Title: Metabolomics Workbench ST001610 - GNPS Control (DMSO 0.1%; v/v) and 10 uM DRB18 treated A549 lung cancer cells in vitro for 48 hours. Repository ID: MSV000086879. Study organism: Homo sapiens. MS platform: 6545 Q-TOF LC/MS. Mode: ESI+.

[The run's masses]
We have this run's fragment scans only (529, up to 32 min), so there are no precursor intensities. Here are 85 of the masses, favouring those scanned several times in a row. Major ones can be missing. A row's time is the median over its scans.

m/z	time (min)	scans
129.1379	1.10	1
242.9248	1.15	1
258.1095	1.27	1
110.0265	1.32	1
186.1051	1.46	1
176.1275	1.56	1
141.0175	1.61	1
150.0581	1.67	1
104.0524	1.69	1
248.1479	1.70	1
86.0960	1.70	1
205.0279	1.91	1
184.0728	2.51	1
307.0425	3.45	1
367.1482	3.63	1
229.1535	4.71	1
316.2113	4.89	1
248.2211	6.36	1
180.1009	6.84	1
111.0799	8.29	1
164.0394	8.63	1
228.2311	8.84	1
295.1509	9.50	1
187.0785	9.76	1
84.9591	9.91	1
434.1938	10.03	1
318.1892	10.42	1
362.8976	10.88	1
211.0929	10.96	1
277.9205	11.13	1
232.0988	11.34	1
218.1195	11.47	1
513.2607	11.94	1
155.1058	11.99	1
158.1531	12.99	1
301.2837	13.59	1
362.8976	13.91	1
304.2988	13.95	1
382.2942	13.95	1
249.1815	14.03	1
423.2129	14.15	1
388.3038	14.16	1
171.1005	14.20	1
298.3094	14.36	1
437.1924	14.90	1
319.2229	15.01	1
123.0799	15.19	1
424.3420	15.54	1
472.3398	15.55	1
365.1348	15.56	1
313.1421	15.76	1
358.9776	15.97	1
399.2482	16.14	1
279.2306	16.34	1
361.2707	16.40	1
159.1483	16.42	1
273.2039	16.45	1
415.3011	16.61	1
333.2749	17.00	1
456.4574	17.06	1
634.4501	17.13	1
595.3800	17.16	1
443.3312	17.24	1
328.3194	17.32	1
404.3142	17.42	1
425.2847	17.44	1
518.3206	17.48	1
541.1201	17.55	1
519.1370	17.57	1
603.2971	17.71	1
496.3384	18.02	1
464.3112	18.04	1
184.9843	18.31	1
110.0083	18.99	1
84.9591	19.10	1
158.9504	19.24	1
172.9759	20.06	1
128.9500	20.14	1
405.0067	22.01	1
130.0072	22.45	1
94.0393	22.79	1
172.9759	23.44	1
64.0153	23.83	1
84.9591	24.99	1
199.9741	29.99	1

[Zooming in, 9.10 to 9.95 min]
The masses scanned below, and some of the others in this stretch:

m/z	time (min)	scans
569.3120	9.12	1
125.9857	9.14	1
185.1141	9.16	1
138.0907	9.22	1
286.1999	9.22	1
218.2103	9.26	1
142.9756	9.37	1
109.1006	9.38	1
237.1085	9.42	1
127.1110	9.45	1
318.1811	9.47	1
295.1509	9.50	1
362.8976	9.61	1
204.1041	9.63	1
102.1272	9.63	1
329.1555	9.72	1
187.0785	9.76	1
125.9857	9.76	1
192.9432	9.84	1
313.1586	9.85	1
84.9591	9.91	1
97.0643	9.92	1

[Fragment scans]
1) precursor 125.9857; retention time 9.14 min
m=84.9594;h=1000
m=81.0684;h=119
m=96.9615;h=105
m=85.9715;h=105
Likely inorganic or metal-containing ion.

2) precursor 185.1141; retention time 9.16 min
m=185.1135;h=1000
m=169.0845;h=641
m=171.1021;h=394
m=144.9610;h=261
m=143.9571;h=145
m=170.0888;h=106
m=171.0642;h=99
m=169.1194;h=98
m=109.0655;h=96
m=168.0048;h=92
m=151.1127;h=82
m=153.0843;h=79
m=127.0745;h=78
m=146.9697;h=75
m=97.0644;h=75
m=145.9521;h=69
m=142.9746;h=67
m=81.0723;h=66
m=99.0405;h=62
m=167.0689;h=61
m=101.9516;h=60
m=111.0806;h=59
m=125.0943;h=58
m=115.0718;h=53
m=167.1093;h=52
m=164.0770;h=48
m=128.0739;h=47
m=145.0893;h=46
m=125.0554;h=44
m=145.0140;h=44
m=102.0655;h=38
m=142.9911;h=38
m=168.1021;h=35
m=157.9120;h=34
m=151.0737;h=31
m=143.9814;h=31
Best ion formula, uncertain: C8H18NaO3+. Another ion of the same compound would help confirm this.

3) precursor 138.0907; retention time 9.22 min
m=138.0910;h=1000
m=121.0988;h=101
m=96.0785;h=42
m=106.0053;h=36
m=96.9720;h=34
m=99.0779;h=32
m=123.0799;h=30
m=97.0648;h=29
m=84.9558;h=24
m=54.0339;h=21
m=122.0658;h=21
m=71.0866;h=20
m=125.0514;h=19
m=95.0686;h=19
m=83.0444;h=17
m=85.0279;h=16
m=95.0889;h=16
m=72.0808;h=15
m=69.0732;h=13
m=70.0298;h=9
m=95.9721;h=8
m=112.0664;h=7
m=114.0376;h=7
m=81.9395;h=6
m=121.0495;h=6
Likely formula C8H11NO ([M+H]+, ion C8H12NO+).

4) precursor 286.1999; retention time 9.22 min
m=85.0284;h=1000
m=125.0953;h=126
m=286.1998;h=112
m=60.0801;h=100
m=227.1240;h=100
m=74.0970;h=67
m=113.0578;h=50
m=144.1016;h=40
The ion is C15H28NO4+. Likely class: Fatty Acyls.
Peak assignments:
  m/z 60.0801 C3H10N+
  m/z 74.0970 C4H12N+
  m/z 85.0284 C4H5O2+
  m/z 125.0953 C8H13O+
  m/z 144.1016 C7H14NO2+
  m/z 286.1998 C15H28NO4+ (precursor)

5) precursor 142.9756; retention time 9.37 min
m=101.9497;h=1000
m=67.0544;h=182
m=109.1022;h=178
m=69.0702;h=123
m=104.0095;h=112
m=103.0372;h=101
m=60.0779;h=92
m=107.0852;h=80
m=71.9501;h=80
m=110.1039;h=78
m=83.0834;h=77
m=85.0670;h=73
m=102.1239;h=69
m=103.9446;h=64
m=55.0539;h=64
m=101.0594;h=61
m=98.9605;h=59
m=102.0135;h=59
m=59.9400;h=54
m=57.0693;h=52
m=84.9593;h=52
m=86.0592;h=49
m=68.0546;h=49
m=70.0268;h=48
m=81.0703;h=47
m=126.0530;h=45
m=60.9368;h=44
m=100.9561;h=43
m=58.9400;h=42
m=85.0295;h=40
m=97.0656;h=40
Unknown.

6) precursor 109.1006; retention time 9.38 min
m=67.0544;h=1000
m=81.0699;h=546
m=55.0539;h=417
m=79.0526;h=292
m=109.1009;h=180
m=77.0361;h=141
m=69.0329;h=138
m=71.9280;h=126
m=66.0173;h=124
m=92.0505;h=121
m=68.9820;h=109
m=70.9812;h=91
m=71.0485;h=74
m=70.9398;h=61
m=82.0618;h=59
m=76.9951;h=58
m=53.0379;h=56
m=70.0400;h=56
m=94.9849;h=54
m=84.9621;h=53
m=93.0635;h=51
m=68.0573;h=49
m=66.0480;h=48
The ion is C8H13+. Another ion of the same compound would help confirm this.
Peak assignments:
  m/z 53.0379 C4H5+ (loss of C4H8)
  m/z 55.0539 C4H7+ (loss of C4H6)
  m/z 67.0544 C5H7+ (loss of C3H6)
  m/z 81.0699 C6H9+ (loss of C2H4)
  m/z 109.1009 C8H13+ (precursor)

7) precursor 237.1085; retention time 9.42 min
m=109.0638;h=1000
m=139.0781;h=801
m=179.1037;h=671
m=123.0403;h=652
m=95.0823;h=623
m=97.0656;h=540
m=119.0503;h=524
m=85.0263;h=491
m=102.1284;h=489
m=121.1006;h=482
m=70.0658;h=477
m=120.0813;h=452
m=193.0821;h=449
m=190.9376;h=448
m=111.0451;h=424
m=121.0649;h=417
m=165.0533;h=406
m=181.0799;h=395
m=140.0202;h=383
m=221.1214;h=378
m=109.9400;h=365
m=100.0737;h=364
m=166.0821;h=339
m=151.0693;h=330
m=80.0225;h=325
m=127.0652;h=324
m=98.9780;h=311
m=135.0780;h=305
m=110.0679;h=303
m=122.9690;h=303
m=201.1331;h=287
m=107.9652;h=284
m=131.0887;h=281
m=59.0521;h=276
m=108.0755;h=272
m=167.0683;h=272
Losses from the precursor: HCl to 201.1331. Small ions: 70.0658 C4H8N+.

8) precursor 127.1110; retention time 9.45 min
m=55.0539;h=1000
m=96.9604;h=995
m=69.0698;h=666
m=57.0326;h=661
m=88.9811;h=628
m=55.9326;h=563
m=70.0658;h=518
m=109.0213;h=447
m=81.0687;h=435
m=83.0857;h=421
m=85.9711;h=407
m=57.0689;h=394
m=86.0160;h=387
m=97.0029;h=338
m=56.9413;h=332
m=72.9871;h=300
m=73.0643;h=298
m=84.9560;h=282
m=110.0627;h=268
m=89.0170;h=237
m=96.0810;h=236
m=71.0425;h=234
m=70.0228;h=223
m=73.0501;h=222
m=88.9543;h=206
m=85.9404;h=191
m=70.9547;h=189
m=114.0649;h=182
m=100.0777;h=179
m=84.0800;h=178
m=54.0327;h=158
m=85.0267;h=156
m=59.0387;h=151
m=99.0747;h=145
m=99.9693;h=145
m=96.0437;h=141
Losses from the precursor: C2H6O to 81.0687. Small ions: 96.0810 C6H10N+, 84.0800 C5H10N+, 83.0857 C6H11+, 70.0658 C4H8N+, 69.0698 C5H9+, 57.0689 C4H9+, 57.0326 C3H5O+, 55.0539 C4H7+, 54.0327 C3H4N+.

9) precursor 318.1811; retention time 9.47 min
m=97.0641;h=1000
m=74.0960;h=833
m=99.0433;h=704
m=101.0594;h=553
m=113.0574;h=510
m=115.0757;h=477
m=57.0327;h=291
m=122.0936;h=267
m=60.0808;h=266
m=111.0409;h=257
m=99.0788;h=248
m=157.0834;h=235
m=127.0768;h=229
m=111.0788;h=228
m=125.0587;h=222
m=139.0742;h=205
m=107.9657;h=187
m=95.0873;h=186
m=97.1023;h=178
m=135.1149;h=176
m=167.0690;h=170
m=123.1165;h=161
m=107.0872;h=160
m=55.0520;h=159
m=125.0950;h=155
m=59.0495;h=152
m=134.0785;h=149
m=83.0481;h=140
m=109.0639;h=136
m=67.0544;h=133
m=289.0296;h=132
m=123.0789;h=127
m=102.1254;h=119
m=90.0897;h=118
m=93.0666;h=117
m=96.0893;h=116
Small ions: 123.1165 C9H15+, 97.1023 C7H13+, 74.0960 C4H12N+, 67.0544 C5H7+, 60.0808 C3H10N+, 59.0495 C3H7O+, 57.0327 C3H5O+. Tentative formulas, best first: C17H24N3O3+ 0.39.

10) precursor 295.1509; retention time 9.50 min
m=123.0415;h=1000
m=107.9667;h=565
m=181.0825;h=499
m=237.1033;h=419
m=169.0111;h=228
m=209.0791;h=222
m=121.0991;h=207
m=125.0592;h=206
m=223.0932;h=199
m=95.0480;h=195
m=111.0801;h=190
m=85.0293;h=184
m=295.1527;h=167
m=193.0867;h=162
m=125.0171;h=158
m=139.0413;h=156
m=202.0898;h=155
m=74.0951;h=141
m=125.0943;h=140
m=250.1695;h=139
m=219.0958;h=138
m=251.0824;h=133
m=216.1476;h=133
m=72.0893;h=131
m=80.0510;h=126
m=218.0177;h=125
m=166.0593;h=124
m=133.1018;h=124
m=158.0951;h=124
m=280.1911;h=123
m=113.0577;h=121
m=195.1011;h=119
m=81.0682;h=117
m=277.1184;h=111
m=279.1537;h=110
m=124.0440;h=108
Small ions: 133.1018 C10H13+, 85.0293 C4H5O2+, 74.0951 C4H12N+.

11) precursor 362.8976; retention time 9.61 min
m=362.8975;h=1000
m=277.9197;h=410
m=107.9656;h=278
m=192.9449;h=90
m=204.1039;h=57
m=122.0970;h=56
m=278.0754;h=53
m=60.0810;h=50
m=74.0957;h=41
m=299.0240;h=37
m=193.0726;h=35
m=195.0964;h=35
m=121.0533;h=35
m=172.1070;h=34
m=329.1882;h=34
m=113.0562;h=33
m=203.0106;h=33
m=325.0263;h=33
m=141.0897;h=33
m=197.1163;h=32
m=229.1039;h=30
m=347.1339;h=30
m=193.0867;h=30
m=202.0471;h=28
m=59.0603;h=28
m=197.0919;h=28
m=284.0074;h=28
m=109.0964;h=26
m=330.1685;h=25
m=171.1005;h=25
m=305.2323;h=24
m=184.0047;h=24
Small ions: 122.0970 C8H12N+, 74.0957 C4H12N+, 60.0810 C3H10N+, 59.0603 C2H7N2+.

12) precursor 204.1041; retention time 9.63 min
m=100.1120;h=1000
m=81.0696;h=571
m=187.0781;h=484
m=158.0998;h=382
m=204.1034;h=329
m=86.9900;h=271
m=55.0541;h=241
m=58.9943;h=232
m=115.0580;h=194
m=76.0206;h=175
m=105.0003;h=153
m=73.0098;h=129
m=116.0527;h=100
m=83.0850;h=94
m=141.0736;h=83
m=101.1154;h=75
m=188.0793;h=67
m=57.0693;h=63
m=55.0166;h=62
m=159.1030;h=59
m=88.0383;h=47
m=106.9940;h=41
The ion is C9H18NO2S+. Likely class: Carboxylic acids and derivatives.
Peak assignments:
  m/z 55.0166 C3H3O+
  m/z 55.0541 C4H7+
  m/z 57.0693 C4H9+
  m/z 58.9943 C2H3S+
  m/z 73.0098 C3H5S+
  m/z 76.0206 C2H6NS+
  m/z 81.0696 C6H9+
  m/z 83.0850 C6H11+
  m/z 86.9900 C3H3OS+
  m/z 88.0383 C3H6NO2+
  m/z 100.1120 C6H14N+
  m/z 105.0003 C3H5O2S+ (loss of C6H13N)
  m/z 115.0580 C6H11S+ (loss of C3H7NO2)
  m/z 116.0527 C5H10NS+ (loss of C4H8O2)
  m/z 141.0736 C8H13S+ (loss of CH5NO2)
  m/z 158.0998 C8H16NS+ (loss of CH2O2)
  m/z 187.0781 C9H15O2S+ (loss of NH3)
  m/z 204.1034 C9H18NO2S+ (precursor)

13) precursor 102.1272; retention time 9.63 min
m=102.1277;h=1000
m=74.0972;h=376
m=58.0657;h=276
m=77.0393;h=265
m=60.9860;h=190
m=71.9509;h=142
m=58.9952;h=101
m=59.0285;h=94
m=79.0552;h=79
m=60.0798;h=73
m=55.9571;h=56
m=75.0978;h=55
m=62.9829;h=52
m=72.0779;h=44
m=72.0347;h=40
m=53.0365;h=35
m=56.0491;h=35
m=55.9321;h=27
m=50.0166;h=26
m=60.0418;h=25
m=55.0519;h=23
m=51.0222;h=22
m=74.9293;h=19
Likely formula C6H15N ([M+H]+, ion C6H16N+).

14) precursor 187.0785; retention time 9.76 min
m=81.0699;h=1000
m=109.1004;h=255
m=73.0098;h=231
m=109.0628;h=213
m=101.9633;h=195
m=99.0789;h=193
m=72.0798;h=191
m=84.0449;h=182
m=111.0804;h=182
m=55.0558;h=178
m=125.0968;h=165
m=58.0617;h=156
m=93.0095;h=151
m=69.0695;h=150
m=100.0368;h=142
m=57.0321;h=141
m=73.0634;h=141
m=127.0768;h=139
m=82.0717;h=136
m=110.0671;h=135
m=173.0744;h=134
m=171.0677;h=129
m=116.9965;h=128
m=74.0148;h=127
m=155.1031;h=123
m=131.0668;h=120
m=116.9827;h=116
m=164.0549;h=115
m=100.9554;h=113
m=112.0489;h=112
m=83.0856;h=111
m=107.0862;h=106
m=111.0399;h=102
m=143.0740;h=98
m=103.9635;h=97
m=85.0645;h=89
Small ions: 125.0968 C8H13O+, 107.0862 C8H11+, 83.0856 C6H11+, 81.0699 C6H9+, 69.0695 C5H9+, 57.0321 C3H5O+.

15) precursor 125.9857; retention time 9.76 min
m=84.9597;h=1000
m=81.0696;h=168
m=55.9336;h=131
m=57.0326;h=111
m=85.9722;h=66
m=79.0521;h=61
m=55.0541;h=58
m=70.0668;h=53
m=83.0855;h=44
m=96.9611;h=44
Unassigned.

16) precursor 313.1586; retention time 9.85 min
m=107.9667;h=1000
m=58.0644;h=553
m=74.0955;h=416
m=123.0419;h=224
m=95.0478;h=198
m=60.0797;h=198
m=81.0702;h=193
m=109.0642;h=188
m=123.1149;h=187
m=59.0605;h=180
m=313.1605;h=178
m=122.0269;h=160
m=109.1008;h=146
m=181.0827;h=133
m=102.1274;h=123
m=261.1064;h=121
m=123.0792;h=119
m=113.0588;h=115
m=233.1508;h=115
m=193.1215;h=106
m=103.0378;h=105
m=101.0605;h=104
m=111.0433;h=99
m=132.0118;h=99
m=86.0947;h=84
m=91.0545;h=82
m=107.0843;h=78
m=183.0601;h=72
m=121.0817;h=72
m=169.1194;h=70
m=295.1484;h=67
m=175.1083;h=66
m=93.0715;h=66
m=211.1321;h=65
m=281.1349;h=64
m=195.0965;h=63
Small ions: 109.1008 C8H13+, 103.0378 C4H7O3+, 102.1274 C6H16N+, 101.0605 C5H9O2+, 91.0545 C7H7+, 81.0702 C6H9+, 74.0955 C4H12N+, 60.0797 C3H10N+, 59.0605 C2H7N2+, 58.0644 C3H8N+. Tentative formulas, best first: C15H25N2O3S+ 0.25.

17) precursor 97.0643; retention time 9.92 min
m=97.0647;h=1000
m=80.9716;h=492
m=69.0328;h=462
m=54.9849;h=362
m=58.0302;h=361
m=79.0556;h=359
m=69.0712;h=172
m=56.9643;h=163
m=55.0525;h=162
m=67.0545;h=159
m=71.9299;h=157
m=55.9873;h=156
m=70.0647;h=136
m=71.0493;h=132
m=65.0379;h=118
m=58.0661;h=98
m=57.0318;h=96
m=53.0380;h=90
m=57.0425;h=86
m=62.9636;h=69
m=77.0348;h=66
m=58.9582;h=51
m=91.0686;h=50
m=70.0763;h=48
Losses from the precursor: C2H4 to 69.0328, CH2O to 67.0545, CH4O to 65.0379. Small ions: 67.0545 C5H7+.

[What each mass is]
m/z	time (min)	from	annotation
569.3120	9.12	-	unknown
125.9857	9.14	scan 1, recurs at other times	probably an inorganic or metal-containing ion (perhaps background, or a peak's tail)
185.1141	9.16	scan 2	tentatively C8H18NaO3+
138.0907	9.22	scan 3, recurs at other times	probably C8H11NO [M+H]+ (perhaps background, or a peak's tail)
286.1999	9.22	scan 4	C15H28NO4+
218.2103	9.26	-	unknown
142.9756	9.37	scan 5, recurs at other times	unknown (perhaps background, or a peak's tail)
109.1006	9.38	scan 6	probably C8H13+
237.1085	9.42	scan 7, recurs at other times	unknown (perhaps background, or a peak's tail)
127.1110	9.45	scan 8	unknown
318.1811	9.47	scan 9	unknown
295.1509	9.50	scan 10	unknown
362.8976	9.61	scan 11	unknown
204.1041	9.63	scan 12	C9H18NO2S+
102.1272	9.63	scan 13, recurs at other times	probably C6H15N [M+H]+ (perhaps background, or a peak's tail)
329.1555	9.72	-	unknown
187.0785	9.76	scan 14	unknown
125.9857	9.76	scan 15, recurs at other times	unknown (perhaps background, or a peak's tail)
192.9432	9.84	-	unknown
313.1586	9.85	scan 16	unknown
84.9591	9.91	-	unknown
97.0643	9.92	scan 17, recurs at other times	unknown (perhaps background, or a peak's tail)